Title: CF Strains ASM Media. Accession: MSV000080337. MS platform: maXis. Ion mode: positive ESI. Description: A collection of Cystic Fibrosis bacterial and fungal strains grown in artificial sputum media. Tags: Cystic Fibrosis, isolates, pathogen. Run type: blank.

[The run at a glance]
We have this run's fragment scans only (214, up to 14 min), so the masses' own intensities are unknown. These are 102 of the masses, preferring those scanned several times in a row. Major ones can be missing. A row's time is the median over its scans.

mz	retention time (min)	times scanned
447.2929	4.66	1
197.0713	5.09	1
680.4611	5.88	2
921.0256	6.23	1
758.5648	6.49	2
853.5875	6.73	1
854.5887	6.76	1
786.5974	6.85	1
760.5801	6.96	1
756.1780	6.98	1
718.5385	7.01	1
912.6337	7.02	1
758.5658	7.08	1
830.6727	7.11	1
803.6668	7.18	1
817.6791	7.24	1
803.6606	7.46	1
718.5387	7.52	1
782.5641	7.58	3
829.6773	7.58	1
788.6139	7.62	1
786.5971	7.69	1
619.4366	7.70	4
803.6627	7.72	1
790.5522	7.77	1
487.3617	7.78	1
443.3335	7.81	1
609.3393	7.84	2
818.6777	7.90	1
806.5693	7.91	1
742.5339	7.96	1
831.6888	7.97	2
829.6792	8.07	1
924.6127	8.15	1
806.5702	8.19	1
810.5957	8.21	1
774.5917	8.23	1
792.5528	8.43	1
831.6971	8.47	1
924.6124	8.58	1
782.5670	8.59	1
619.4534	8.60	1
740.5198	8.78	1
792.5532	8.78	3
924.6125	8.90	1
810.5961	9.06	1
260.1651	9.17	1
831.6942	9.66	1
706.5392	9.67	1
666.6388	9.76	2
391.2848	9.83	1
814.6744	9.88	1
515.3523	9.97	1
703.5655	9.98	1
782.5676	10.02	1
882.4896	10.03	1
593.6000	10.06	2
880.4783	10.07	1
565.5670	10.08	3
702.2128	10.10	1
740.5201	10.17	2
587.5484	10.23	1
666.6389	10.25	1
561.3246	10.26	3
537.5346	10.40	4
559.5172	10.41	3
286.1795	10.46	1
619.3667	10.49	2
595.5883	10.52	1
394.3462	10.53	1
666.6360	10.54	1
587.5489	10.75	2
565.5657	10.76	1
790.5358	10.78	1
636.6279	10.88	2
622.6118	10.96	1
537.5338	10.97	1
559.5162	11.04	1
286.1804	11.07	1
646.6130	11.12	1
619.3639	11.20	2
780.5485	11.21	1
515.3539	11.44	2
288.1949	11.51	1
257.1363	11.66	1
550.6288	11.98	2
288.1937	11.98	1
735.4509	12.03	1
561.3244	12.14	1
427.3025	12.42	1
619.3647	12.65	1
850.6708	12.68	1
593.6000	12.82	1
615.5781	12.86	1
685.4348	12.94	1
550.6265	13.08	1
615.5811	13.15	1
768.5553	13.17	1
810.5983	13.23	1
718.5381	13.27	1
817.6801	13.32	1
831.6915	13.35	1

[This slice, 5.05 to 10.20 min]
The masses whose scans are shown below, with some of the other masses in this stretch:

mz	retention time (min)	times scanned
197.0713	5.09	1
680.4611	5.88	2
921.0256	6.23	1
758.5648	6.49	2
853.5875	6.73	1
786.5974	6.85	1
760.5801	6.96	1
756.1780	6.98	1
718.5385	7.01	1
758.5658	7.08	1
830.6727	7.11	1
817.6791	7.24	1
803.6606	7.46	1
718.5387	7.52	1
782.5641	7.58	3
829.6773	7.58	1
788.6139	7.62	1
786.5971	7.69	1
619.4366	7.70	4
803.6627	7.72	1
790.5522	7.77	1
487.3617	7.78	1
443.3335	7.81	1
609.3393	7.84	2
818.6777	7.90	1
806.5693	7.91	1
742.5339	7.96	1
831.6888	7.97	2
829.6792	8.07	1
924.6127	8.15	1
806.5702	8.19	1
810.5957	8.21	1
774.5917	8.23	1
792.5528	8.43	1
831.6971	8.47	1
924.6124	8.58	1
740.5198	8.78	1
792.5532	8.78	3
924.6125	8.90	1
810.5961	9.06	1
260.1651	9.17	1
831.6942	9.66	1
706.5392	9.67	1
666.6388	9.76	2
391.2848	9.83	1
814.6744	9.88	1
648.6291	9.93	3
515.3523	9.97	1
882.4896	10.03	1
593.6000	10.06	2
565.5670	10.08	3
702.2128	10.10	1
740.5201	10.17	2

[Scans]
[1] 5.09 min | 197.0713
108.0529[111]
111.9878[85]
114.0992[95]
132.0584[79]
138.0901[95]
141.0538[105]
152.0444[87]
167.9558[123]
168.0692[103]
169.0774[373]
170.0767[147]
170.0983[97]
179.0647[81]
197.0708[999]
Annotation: Ion C12H9N2O+, likely [M+H]+ of C12H8N2O; structure open.

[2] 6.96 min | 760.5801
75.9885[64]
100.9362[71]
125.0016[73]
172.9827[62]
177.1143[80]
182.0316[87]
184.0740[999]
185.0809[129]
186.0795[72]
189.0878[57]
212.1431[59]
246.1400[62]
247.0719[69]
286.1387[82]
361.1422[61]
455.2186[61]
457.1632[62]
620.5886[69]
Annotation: Likely the lipid PC 34:1 (C42H82NO8P, [M+H]+).
Fragment ions: 185.0809 C9H13O4+; 212.1431 C15H18N+; 247.0719 C10H16O5P+

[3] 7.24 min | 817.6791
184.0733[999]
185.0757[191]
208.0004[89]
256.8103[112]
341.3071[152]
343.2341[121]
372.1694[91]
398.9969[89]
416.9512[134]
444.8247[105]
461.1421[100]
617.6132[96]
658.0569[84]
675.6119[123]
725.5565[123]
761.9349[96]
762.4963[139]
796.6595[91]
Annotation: Likely the lipid PC O-38:2 (C46H90NO7P, [M+NH4]+).
Fragment ions: 208.0004 C5H7NO6P+; 343.2341 C14H36N2O5P+

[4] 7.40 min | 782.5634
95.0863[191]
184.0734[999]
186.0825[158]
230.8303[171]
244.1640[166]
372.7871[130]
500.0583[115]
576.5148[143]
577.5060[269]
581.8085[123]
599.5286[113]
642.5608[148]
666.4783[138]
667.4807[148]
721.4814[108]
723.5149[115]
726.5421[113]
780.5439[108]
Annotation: Ion C44H81NO8P+, likely [M+H]+ of C44H80NO8P; structure open. A better scan would help confirm this.
Fragment ions: 95.0863 C7H11+; 576.5148 C33H71NO4P+; 642.5608 C38H77NO4P+ loss of C6H4O4; 726.5421 C41H77NO7P+ loss of C3H4O

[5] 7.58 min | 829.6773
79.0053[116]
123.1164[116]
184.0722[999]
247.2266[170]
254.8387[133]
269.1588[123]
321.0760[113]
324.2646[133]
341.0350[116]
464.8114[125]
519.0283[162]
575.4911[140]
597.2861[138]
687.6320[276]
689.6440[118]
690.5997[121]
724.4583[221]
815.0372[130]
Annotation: Tentative composition C47H94N2O7P+. A better scan would help confirm this.
Fragment ions: 123.1164 C9H15+; 247.2266 C14H31O3+; 324.2646 C16H39NO3P+

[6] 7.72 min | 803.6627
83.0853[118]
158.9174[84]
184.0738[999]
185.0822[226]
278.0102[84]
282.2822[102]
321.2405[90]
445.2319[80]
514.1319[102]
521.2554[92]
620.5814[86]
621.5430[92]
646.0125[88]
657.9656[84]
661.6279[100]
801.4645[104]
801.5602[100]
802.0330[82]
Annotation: Likely the lipid SM 40:1;O3 (C45H91N2O7P, [M+H]+).
Fragment ions: 83.0853 C6H11+; 185.0822 C9H13O4+; 620.5814 C43H74NO+

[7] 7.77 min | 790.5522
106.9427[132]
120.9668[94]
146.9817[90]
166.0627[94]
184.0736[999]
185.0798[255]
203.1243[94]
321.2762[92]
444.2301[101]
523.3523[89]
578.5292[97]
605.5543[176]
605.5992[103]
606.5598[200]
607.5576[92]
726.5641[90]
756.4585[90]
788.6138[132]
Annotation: Tentative composition C42H81NO10P+. A better scan would help confirm this.
Fragment ions: 166.0627 C5H13NO3P+; 321.2762 C21H37O2+; 605.5543 C39H73O4+ loss of C3H8NO6P; 606.5598 C35H77NO4P+ loss of C7H4O6

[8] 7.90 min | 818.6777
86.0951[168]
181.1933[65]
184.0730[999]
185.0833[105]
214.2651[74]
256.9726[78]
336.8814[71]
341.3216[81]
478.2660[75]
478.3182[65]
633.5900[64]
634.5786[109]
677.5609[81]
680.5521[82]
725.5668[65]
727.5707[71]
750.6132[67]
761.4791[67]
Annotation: Tentatively the lipid PC O-38:2 (C46H90NO7P, [M+NH4]+). The selected precursor is its M+1 isotope peak.

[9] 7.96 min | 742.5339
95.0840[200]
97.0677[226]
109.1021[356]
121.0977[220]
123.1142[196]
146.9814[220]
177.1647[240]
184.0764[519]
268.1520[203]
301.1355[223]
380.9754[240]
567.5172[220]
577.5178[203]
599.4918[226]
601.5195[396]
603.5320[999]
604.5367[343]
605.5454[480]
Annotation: Tentative composition C41H77NO8P+.
Fragment ions: 109.1021 C8H13+; 177.1647 C13H21+; 567.5172 C39H67O2+; 577.5178 C37H69O4+ loss of C4H8NO4P; 601.5195 C39H69O4+ loss of C2H8NO4P; 603.5320 C39H71O4+ loss of C2H6NO4P

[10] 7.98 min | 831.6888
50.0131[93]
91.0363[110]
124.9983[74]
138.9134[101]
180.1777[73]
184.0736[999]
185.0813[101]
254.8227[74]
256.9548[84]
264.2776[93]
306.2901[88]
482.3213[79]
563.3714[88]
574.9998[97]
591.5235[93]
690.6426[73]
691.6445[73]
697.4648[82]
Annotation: Tentative composition C47H96N2O7P+. A better scan would help confirm this.
Fragment ions: 124.9983 C4HN2O3+; 185.0813 C9H13O4+; 482.3213 C23H49NO7P+; 690.6426 C44H84NO4+; 691.6445 C40H88N2O4P+ loss of C7H8O3

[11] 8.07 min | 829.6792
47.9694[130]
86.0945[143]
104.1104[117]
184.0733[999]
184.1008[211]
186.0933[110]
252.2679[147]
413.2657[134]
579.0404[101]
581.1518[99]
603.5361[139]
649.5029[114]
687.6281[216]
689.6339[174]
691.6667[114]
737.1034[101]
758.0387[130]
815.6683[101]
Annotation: Ion C47H94N2O7P+, likely [M+NH4]+ of C47H90NO7P; structure open.
Fragment ions: 252.2679 C17H34N+; 603.5361 C39H71O4+; 815.6683 C46H92N2O7P+ loss of CH2

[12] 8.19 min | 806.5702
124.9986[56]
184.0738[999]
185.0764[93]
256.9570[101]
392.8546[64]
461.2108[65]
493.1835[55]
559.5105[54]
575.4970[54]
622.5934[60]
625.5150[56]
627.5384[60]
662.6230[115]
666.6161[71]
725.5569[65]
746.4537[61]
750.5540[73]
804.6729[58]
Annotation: phosphatidylcholine; PC 38:6; C46H80NO8P; [M+H]+.
Fragment ions: 124.9986 C2H6O4P+; 559.5105 C37H67O3+; 622.5934 C43H76NO+ loss of C3H5O7P; 627.5384 C41H71O4+ loss of C5H10NO4P

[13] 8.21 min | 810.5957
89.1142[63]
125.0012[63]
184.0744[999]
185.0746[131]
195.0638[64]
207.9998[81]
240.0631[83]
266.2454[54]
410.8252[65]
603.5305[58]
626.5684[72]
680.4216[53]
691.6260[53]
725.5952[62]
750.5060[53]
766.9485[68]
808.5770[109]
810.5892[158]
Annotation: Likely the lipid PC 38:4 (C46H84NO8P, [M+H]+).
Fragment ions: 125.0012 C2H6O4P+; 195.0638 C10H11O4+; 207.9998 C5H7NO6P+; 240.0631 C7H15NO6P+; 691.6260 C44H83O5+ loss of C2H2NO3P

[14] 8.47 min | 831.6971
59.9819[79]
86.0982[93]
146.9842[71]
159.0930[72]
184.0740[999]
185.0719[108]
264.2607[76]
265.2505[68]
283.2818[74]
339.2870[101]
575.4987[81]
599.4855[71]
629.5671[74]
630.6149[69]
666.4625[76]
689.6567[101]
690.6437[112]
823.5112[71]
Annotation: Tentative composition C47H96N2O7P+.
Fragment ions: 146.9842 C4H4O4P+; 265.2505 C18H33O+; 339.2870 C21H39O3+; 630.6149 C42H80NO2+

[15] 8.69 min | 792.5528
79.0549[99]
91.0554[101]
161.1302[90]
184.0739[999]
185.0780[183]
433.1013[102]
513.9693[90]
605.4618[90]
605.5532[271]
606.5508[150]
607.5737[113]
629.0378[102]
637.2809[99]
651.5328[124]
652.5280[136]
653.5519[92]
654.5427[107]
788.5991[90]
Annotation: Tentative composition C45H79NO8P+. Class: Glycerophospholipids.
Fragment ions: 79.0549 C6H7+; 91.0554 C7H7+; 605.5532 C39H73O4+ loss of C6H6NO4P; 653.5519 C43H73O4+ loss of C2H6NO4P

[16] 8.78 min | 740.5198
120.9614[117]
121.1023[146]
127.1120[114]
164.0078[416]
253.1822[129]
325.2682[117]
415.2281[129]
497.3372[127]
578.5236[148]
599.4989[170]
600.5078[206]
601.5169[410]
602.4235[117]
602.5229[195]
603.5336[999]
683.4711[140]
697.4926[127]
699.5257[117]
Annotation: Tentative composition C39H76NNaO8P+. A better scan would help confirm this.
Fragment ions: 121.1023 C9H13+; 127.1120 C8H15O+; 164.0078 C2H8NNaO4P+; 599.4989 C37H68NaO4+ loss of C2H8NO4P; 601.5169 C37H70NaO4+ loss of C2H6NO4P; 603.5336 C37H72NaO4+ loss of C2H4NO4P

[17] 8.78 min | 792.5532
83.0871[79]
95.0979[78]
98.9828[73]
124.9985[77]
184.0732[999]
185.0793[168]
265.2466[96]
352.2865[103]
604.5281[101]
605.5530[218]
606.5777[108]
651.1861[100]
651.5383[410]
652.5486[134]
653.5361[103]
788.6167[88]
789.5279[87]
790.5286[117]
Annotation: Ion formula C45H79NO8P+; adduct and structure open. Class: Glycerophospholipids.
Fragment ions: 124.9985 C2H6O4P+; 352.2865 C21H38NO3+; 604.5281 C38H70NO4+ loss of C7H9O4P; 605.5530 C39H73O4+ loss of C6H6NO4P; 651.5383 C43H71O4+ loss of C2H8NO4P

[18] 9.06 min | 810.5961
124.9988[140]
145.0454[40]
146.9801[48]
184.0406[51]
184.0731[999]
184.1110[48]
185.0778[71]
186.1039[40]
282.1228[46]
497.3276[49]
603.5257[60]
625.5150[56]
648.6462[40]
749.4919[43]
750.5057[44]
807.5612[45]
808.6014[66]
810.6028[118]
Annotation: Likely the lipid PC 38:4 (C46H84NO8P, [M+H]+).
Fragment ions: 124.9988 C2H6O4P+; 184.0406 C11H6NO2+; 810.6028 C46H85NO8P+ (precursor)

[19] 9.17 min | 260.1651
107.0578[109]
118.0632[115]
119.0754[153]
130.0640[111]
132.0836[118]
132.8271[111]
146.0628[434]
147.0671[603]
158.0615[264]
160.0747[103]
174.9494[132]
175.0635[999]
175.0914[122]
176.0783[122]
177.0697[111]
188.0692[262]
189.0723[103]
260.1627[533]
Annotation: Tentatively 2-heptyl-3-hydroxy-4(1H)-Quinolone, CCCCCCCc1nc2ccccc2c(O)c1O or a related isomer (C16H21NO2, [M+H]+). Class: Quinolines and derivatives.
Fragment ions: 130.0640 C9H8N+ loss of C7H14O2; 160.0747 C10H10NO+ loss of C6H12O; 188.0692 C11H10NO2+ loss of C5H12; 260.1627 C16H22NO2+ (precursor)
Ranked candidates for C16H21NO2 [M+H]+: 2-heptyl-3-hydroxy-4(1H)-Quinolone, CCCCCCCc1nc2ccccc2c(O)c1O: 0.43; something else: 0.57

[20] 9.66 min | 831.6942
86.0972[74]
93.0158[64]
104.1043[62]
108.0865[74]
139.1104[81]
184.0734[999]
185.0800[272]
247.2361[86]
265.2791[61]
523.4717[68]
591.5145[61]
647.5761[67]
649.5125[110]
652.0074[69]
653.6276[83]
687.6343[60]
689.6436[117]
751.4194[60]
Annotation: Ion C47H96N2O7P+, likely [M+NH4]+ of C47H92NO7P; structure open.
Fragment ions: 86.0972 C5H12N+; 139.1104 C9H15O+; 185.0800 C9H13O4+; 247.2361 C13H31N2O2+; 591.5145 C34H72O5P+; 647.5761 C38H80O5P+ loss of C9H16N2O2; 649.5125 C36H74O7P+ loss of C11H22N2; 653.6276 C45H81O2+

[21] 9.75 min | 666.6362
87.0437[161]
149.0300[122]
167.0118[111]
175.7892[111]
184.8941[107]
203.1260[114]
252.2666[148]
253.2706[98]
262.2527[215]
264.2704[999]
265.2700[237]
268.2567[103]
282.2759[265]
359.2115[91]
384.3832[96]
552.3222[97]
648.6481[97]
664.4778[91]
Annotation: Likely the lipid Cer 42:1;O3 (C42H83NO4, [M+H]+).
Fragment ions: 87.0437 C4H7O2+; 252.2666 C17H34N+; 262.2527 C18H32N+; 264.2704 C18H34N+; 384.3832 C24H50NO2+

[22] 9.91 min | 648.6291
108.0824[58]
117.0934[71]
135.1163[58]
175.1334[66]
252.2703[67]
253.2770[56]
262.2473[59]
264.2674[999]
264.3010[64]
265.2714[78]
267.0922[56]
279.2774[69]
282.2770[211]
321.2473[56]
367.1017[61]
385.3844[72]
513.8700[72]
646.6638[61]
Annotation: Cer 18:1;O2/24:1, C42H81NO3, [M+H]+; ceramide by its class-specific fragments. Double-bond positions are not determined.
Fragment ions: 135.1163 C10H15+; 175.1334 C9H19O3+; 252.2703 C17H34N+; 264.2674 C18H34N+; 282.2770 C18H36NO+

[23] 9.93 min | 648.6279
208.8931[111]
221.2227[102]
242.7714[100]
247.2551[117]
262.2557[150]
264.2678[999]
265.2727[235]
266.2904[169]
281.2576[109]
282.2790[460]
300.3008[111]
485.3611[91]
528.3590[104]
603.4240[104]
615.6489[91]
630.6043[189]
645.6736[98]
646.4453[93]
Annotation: Cer 18:1;O2/24:1, C42H81NO3, [M+H]+; ceramide by its class-specific fragments.
Fragment ions: 264.2678 C18H34N+; 282.2790 C18H36NO+

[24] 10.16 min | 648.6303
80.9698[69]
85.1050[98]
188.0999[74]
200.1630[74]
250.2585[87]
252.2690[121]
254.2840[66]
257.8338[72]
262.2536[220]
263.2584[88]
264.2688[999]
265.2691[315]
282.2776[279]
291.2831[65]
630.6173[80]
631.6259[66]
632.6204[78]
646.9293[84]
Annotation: Lipid: Cer 18:1;O2/24:1 (C42H81NO3, [M+H]+). Double-bond positions are not determined.
Fragment ions: 200.1630 C11H22NO2+; 252.2690 C17H34N+; 254.2840 C17H36N+; 262.2536 C18H32N+; 264.2688 C18H34N+; 282.2776 C18H36NO+; 630.6173 C42H80NO2+ loss of H2O

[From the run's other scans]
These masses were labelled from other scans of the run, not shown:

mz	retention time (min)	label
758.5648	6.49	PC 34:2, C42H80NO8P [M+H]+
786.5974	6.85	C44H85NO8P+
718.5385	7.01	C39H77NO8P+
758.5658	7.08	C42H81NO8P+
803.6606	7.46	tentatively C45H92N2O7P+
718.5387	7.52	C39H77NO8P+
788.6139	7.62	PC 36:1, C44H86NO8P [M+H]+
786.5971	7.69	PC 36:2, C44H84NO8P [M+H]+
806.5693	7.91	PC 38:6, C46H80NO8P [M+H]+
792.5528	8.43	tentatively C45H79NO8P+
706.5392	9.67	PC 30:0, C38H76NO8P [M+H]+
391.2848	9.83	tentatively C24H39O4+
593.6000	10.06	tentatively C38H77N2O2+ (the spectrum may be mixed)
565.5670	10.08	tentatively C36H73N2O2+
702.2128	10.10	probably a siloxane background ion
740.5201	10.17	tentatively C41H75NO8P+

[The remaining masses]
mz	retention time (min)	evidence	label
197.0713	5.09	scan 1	probably C12H8N2O [M+H]+
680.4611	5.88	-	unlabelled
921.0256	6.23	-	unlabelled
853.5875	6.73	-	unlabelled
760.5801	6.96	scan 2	likely PC 34:1, C42H82NO8P [M+H]+
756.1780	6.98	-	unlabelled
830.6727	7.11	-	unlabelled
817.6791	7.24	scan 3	likely PC O-38:2, C46H90NO7P [M+NH4]+
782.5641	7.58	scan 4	probably C44H80NO8P [M+H]+
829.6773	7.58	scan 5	tentatively C47H94N2O7P+
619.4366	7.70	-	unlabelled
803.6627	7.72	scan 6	likely SM 40:1;O3, C45H91N2O7P [M+H]+
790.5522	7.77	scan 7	tentatively C42H81NO10P+
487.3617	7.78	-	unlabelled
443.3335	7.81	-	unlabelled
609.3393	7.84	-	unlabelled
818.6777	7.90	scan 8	perhaps an isotope peak of C46H94N2O7P+
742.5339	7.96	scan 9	tentatively C41H77NO8P+
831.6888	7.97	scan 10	tentatively C47H96N2O7P+
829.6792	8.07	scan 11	probably C47H90NO7P [M+NH4]+
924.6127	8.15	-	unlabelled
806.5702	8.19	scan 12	PC 38:6, C46H80NO8P [M+H]+
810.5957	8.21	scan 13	likely PC 38:4, C46H84NO8P [M+H]+
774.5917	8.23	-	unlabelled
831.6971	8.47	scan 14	tentatively C47H96N2O7P+
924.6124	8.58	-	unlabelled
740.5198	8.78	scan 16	tentatively C39H76NNaO8P+
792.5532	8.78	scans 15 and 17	tentatively C45H79NO8P+
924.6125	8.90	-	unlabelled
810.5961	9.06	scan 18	likely PC 38:4, C46H84NO8P [M+H]+
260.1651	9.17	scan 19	tentatively 2-heptyl-3-hydroxy-4(1H)-Quinolone or an isomer, C16H21NO2 [M+H]+
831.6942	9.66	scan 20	probably C47H92NO7P [M+NH4]+
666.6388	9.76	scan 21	likely Cer 42:1;O3, C42H83NO4 [M+H]+
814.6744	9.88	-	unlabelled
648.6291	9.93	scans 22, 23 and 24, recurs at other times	Cer 18:1;O2/24:1, C42H81NO3 [M+H]+ (perhaps background, or a peak's tail)
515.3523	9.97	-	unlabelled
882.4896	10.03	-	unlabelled